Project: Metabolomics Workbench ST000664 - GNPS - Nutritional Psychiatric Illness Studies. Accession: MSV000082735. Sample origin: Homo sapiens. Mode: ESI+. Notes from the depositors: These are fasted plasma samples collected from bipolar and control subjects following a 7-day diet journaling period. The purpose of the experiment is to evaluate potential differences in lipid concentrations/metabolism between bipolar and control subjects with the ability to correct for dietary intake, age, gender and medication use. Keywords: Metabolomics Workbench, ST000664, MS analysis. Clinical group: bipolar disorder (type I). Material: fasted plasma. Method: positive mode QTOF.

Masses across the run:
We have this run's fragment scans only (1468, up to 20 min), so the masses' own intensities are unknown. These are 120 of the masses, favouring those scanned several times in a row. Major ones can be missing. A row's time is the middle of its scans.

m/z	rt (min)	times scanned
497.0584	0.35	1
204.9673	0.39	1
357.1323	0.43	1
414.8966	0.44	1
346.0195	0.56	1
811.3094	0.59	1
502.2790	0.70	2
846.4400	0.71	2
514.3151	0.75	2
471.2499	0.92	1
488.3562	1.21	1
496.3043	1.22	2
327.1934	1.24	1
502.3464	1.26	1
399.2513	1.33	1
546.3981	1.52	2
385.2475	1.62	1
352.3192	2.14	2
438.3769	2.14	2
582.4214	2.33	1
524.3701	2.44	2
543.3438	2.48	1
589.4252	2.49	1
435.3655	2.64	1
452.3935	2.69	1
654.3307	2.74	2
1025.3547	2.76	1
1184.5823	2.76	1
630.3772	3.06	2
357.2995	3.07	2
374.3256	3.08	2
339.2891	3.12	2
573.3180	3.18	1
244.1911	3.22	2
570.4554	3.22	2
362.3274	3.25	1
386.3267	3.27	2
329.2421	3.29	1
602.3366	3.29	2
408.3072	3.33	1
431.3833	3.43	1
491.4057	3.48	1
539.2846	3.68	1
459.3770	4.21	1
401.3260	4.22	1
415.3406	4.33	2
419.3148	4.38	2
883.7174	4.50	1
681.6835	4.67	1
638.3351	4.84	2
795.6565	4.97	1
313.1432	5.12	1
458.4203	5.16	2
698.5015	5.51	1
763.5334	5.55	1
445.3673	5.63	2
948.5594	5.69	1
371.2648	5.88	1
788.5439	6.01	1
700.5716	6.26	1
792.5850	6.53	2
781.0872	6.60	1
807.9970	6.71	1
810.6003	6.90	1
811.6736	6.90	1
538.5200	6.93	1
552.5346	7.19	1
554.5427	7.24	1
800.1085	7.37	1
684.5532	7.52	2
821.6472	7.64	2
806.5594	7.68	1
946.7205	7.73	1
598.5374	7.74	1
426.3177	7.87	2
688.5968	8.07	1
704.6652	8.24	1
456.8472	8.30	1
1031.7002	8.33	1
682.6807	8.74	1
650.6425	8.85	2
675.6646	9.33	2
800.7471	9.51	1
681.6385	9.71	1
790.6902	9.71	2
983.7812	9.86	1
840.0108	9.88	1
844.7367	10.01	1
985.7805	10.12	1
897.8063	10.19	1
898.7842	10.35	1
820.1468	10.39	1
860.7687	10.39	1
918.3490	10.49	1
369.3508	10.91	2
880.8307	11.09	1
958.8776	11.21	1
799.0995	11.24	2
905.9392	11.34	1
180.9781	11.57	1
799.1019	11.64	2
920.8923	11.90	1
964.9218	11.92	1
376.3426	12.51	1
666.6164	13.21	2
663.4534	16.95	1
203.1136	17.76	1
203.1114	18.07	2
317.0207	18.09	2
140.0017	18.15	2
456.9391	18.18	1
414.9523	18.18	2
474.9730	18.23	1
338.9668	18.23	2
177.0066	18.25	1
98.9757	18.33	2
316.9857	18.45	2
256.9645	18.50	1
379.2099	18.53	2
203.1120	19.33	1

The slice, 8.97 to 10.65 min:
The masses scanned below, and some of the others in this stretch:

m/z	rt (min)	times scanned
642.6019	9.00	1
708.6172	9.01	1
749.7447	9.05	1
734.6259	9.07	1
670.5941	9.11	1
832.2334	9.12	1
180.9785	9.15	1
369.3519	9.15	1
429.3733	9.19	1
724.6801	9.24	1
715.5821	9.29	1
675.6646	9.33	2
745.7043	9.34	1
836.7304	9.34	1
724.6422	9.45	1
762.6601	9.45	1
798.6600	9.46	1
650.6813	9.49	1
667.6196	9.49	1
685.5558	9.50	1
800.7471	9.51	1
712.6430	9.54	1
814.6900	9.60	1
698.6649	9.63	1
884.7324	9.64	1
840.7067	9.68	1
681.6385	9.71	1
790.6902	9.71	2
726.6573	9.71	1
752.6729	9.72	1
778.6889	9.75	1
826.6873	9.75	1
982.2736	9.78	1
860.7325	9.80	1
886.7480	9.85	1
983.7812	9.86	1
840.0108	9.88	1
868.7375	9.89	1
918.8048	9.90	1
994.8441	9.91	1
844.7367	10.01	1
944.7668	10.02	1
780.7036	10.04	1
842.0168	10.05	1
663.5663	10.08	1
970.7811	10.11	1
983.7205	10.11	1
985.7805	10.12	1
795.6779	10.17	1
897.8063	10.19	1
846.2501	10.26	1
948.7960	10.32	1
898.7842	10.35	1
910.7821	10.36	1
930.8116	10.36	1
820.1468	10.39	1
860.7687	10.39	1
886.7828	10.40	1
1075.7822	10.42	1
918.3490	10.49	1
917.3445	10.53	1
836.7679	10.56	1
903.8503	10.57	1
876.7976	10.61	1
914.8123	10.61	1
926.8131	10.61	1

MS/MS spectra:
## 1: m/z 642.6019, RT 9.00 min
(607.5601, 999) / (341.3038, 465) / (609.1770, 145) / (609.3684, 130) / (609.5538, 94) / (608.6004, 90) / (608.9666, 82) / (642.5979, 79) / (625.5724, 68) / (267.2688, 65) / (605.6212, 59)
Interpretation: The ion is C39H80NO5+. A better scan would help confirm this.

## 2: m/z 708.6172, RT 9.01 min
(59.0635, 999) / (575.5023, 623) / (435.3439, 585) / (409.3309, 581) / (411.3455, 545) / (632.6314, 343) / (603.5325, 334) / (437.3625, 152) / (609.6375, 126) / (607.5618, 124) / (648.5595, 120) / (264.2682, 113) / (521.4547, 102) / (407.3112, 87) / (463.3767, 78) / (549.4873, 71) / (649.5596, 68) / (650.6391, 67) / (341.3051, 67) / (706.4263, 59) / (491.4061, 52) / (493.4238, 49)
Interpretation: The ion is C43H82NO6+. Estimated probability 0.97. Class: Glycerolipids.
Peaks:
- 648.5595 C40H74NO5+ (C3H8O lost)
- 603.5325 C39H71O4+ (C4H11NO2 lost)
- 575.5023 C37H67O4+ (C6H15NO2 lost)
- 549.4873 C35H65O4+ (C8H17NO2 lost)
- 521.4547 C33H61O4+ (C10H21NO2 lost)
- 493.4238 C31H57O4+
- 463.3767 C29H51O4+
- 437.3625 C27H49O4+
- 411.3455 C25H47O4+
- 409.3309 C25H45O4+
- 341.3051 C21H41O3+
- 264.2682 C18H34N+

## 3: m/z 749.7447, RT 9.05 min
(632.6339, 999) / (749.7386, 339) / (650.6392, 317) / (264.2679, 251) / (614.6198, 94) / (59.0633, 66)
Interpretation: Formula candidates: C48H97N2O3+, score 0.25.

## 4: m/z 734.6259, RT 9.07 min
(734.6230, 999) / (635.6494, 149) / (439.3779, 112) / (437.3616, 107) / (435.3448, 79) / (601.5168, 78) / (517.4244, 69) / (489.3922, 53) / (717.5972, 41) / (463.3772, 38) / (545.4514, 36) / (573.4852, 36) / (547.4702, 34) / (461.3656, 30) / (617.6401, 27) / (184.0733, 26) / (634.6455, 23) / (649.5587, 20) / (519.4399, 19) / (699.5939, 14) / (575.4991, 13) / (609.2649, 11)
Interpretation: Level 4: C45H84NO6+.
Peaks:
- 734.6230 precursor
- 699.5939 C45H79O5+ (H2O + NH3 lost)
- 649.5587 C44H73O3+
- 601.5168 C39H69O4+ (C6H15NO2 lost)
- 547.4702 C35H63O4+ (C10H21NO2 lost)
- 519.4399 C33H59O4+
- 517.4244 C33H57O4+
- 489.3922 C31H53O4+
- 463.3772 C29H51O4+
- 461.3656 C29H49O4+
- 439.3779 C27H51O4+
- 437.3616 C27H49O4+

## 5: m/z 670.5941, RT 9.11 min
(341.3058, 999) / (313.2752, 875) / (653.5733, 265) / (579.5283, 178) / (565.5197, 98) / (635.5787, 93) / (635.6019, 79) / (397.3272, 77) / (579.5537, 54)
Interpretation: Tentative composition C40H80NO6+.
Peaks:
- 653.5733 C40H77O6+ (NH3 lost)
- 565.5197 C36H69O4+ (C4H11NO2 lost)
- 341.3058 C21H41O3+
- 313.2752 C19H37O3+

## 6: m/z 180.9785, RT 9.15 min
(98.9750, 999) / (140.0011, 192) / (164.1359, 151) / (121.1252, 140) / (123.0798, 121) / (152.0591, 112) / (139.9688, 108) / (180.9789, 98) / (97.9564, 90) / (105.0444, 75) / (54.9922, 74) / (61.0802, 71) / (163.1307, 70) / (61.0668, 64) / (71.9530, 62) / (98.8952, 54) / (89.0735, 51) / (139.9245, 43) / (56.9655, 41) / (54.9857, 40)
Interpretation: Reads as inorganic or metal-containing ion. A better scan would help confirm this. Estimated probability 0.72.

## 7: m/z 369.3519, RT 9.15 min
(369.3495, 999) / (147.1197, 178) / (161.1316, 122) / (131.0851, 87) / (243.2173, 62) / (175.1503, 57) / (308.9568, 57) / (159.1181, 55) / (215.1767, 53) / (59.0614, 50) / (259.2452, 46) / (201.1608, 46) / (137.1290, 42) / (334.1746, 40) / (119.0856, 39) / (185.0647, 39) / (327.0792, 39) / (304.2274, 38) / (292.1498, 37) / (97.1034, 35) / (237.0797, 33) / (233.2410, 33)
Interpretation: By mass alone: 159.1181 C12H15+, 119.0856 C9H11+, 59.0614 C2H7N2+.

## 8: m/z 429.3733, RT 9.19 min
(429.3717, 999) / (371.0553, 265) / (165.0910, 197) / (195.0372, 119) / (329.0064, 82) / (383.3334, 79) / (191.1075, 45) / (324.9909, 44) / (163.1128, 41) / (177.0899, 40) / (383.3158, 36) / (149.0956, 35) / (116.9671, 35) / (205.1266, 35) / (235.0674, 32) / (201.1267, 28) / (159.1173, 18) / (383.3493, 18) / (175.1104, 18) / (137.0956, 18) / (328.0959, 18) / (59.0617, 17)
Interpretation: The ion is C29H49O2+. A better scan would help confirm this.

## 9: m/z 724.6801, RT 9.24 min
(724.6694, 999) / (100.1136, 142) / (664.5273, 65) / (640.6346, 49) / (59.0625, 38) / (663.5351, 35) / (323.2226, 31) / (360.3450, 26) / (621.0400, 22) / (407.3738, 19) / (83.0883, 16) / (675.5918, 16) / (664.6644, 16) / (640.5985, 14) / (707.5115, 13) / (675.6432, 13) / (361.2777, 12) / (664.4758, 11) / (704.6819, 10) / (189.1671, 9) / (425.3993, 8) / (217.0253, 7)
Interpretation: Tentative composition C45H90NO5+.

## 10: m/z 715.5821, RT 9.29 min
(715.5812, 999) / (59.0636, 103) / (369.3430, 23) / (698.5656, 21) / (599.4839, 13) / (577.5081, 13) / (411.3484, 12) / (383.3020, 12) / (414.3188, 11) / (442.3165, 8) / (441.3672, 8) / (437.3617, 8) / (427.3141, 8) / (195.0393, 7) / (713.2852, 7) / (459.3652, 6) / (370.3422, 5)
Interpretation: The ion is C43H80NaO6+. Another ion of the same compound would help confirm this.

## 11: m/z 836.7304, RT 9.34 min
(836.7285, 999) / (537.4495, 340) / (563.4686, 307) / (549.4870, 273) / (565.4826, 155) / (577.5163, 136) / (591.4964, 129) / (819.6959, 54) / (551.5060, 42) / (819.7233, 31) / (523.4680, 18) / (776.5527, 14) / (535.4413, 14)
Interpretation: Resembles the [M+NH4]+ spectrum of TG 47:1 (m/z 808.7389); the precursor differs by +CO. So [M+NH4]+ of C51H94O7. The formula is firmer than the structure.
Peaks:
- 836.7285 precursor
- 591.4964 C37H67O5+
- 565.4826 C35H65O5+
- 563.4686 C35H63O5+
- 549.4870 C35H65O4+
- 537.4495 C33H61O5+
- 535.4413 C33H59O5+

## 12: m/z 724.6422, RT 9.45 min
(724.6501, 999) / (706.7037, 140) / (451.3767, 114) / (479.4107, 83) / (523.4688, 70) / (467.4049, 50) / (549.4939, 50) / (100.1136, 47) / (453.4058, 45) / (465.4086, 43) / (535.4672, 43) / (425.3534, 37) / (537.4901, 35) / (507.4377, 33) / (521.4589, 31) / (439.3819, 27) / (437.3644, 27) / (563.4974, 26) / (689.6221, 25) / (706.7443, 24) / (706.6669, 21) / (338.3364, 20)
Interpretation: The ion is C44H86NO6+.

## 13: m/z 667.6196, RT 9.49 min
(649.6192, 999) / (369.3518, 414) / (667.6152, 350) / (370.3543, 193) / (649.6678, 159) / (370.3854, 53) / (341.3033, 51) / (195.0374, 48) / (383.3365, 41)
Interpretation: Tentative composition C42H83O5+.
Peaks:
- 649.6192 C42H81O4+ (H2O lost)

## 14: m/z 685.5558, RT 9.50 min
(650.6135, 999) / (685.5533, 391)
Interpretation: Tentative composition C45H74NaO3+. Another ion of the same compound would help confirm this. Much of the strong signal is not assigned to this ion.

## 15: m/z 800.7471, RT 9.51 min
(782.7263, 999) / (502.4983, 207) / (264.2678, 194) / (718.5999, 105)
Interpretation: Tentative composition C52H98NO4+. A better scan would help confirm this.

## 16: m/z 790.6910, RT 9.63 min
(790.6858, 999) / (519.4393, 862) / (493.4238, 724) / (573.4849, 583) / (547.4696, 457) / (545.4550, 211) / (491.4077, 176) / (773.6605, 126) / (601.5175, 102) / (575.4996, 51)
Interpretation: Lipid: TG 46:3 (C49H88O6, [M+NH4]+). Only the total of carbons and double bonds is known.
Peaks:
- 790.6858 precursor
- 601.5175 C39H69O4+ (C10H23NO2 lost)
- 545.4550 C35H61O4+
- 519.4393 C33H59O4+
- 493.4238 C31H57O4+
- 491.4077 C31H55O4+

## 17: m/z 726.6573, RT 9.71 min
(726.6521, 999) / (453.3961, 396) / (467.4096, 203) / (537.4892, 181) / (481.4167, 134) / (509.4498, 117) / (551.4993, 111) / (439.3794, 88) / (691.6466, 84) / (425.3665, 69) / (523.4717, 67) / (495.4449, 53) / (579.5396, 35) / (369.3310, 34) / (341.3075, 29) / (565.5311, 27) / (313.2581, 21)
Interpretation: The ion is best explained as C44H88NO6+.
Peaks:
- 579.5396 C37H71O4+ (C7H17NO2 lost)
- 537.4892 C34H65O4+ (C10H23NO2 lost)
- 523.4717 C33H63O4+
- 495.4449 C31H59O4+
- 467.4096 C29H55O4+
- 453.3961 C28H53O4+
- 439.3794 C27H51O4+
- 425.3665 C26H49O4+
- 341.3075 C21H41O3+

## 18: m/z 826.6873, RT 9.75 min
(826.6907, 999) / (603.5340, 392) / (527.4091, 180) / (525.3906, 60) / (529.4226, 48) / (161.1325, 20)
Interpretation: Tentative composition C52H92NO6+.
Peaks:
- 826.6907 precursor
- 603.5340 C39H71O4+
- 527.4091 C34H55O4+
- 161.1325 C12H17+

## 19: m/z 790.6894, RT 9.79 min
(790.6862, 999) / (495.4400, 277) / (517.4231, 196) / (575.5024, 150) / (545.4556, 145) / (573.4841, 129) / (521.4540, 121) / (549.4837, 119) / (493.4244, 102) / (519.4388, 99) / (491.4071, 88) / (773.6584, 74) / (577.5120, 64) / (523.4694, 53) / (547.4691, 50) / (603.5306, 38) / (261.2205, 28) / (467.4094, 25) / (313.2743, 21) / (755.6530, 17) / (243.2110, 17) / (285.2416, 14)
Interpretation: Formula only (level 4): ion C49H92NO6+; adduct uncertain.
Peaks:
- 790.6862 precursor
- 755.6530 C49H87O5+ (H2O + NH3 lost)
- 577.5120 C36H67NO4+•
- 575.5024 C37H67O4+
- 545.4556 C35H61O4+
- 519.4388 C33H59O4+
- 517.4231 C33H57O4+
- 495.4400 C31H59O4+
- 493.4244 C31H57O4+
- 467.4094 C29H55O4+
- 313.2743 C19H37O3+
- 285.2416 C17H33O3+
- 261.2205 C18H29O+
- 243.2110 C18H27+

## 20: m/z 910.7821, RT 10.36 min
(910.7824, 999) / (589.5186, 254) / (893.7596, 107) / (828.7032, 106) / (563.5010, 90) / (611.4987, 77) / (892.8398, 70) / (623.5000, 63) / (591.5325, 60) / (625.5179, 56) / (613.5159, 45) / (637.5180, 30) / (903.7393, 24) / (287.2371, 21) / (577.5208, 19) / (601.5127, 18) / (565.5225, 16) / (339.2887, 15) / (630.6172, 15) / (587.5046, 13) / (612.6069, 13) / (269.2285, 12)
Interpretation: triacylglycerol; TG 55:6; C58H100O6; [M+NH4]+. Only the total of carbons and double bonds is known.
Peaks:
- 910.7824 precursor
- 893.7596 C58H101O6+ (NH3 lost)
- 828.7032 C56H92O4+•
- 637.5180 C42H69O4+
- 630.6172 C42H80NO2+
- 625.5179 C41H69O4+
- 591.5325 C38H71O4+
- 589.5186 C38H69O4+
- 587.5046 C38H67O4+
- 577.5208 C37H69O4+
- 565.5225 C36H69O4+
- 339.2887 C21H39O3+
- 287.2371 C20H31O+
- 269.2285 C20H29+

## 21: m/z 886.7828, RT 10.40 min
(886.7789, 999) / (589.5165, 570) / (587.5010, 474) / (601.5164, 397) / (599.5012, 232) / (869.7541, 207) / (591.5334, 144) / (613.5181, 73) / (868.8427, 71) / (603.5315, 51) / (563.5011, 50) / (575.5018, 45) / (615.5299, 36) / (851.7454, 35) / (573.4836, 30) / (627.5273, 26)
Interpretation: Formula only (level 4): ion C56H104NO6+; adduct uncertain.
Peaks:
- 886.7789 precursor
- 851.7454 C56H99O5+ (H2O + NH3 lost)
- 613.5181 C40H69O4+
- 599.5012 C39H67O4+
- 591.5334 C38H71O4+
- 587.5010 C38H67O4+
- 575.5018 C37H67O4+

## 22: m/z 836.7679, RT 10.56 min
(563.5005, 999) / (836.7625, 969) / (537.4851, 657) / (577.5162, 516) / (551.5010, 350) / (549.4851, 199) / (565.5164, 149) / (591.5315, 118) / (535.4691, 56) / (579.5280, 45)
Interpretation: [M+NH4]+ of TG 49:1, C52H98O6 (rule-based lipid annotation).

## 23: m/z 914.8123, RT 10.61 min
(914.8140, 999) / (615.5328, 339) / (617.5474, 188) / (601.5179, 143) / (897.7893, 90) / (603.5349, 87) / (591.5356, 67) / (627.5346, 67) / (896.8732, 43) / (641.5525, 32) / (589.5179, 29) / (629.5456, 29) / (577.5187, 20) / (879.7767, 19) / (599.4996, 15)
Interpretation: triacylglycerol; TG 55:4; C58H104O6; [M+NH4]+.
Peaks:
- 914.8140 precursor
- 897.7893 C58H105O6+ (NH3 lost)
- 879.7767 C58H103O5+ (H2O + NH3 lost)
- 641.5525 C42H73O4+
- 627.5346 C41H71O4+
- 615.5328 C40H71O4+
- 603.5349 C39H71O4+
- 601.5179 C39H69O4+
- 591.5356 C38H71O4+
- 589.5179 C38H69O4+
- 577.5187 C37H69O4+

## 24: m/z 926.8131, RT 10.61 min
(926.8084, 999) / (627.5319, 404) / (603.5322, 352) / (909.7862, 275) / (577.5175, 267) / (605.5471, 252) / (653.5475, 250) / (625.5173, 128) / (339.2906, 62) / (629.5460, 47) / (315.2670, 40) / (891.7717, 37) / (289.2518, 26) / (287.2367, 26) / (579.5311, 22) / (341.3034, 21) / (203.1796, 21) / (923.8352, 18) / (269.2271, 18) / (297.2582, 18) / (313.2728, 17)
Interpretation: Formula only (level 4): ion C59H108NO6+; adduct uncertain.
Peaks:
- 625.5173 C41H69O4+
- 577.5175 C37H69O4+
- 339.2906 C21H39O3+
- 315.2670 C22H35O+
- 313.2728 C19H37O3+
- 297.2582 C22H33+
- 289.2518 C20H33O+
- 287.2367 C20H31O+
- 269.2271 C20H29+
- 203.1796 C15H23+

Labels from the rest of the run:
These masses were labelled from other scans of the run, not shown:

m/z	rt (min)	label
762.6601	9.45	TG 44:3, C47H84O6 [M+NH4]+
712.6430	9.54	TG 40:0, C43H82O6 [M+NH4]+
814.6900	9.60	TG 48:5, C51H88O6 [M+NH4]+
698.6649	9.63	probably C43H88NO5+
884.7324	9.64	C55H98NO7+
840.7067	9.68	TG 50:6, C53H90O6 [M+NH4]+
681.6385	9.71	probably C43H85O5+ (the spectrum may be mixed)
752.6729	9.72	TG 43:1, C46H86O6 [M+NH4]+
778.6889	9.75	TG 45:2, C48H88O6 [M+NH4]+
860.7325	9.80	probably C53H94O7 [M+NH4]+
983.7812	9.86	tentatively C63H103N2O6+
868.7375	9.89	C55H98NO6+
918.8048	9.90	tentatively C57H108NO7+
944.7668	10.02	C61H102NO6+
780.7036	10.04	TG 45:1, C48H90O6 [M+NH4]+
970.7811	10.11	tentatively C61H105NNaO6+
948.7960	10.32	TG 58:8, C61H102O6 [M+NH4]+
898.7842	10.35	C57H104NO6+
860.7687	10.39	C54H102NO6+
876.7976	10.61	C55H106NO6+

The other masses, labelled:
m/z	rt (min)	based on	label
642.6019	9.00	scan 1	probably C39H80NO5+
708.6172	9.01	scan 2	C43H82NO6+
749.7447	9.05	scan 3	unknown
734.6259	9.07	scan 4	C45H84NO6+
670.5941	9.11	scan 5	tentatively C40H80NO6+
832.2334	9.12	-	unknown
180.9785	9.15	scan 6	probably an inorganic or metal-containing ion
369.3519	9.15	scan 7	unknown
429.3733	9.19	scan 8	probably C29H49O2+
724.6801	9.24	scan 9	tentatively C45H90NO5+
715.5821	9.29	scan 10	probably C43H80NaO6+
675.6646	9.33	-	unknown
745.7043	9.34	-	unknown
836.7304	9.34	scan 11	probably C51H94O7 [M+NH4]+
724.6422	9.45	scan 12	probably C44H86NO6+
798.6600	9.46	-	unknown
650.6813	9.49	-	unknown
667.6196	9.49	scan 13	tentatively C42H83O5+
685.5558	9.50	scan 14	tentatively C45H74NaO3+ (the spectrum may be mixed)
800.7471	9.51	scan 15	tentatively C52H98NO4+
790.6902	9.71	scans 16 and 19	TG 46:3, C49H88O6 [M+NH4]+
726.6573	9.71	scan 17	C44H88NO6+
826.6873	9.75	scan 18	tentatively C52H92NO6+
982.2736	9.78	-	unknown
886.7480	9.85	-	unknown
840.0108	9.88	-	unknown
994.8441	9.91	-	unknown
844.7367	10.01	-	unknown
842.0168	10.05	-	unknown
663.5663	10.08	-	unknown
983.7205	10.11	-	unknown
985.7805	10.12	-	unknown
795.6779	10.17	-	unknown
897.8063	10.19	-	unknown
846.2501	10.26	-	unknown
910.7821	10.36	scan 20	TG 55:6, C58H100O6 [M+NH4]+
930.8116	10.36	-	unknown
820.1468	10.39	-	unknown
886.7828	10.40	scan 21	C56H104NO6+
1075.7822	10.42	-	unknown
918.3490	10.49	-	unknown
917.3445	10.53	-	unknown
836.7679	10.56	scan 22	TG 49:1, C52H98O6 [M+NH4]+
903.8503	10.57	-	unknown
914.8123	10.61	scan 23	TG 55:4, C58H104O6 [M+NH4]+
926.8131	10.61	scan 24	C59H108NO6+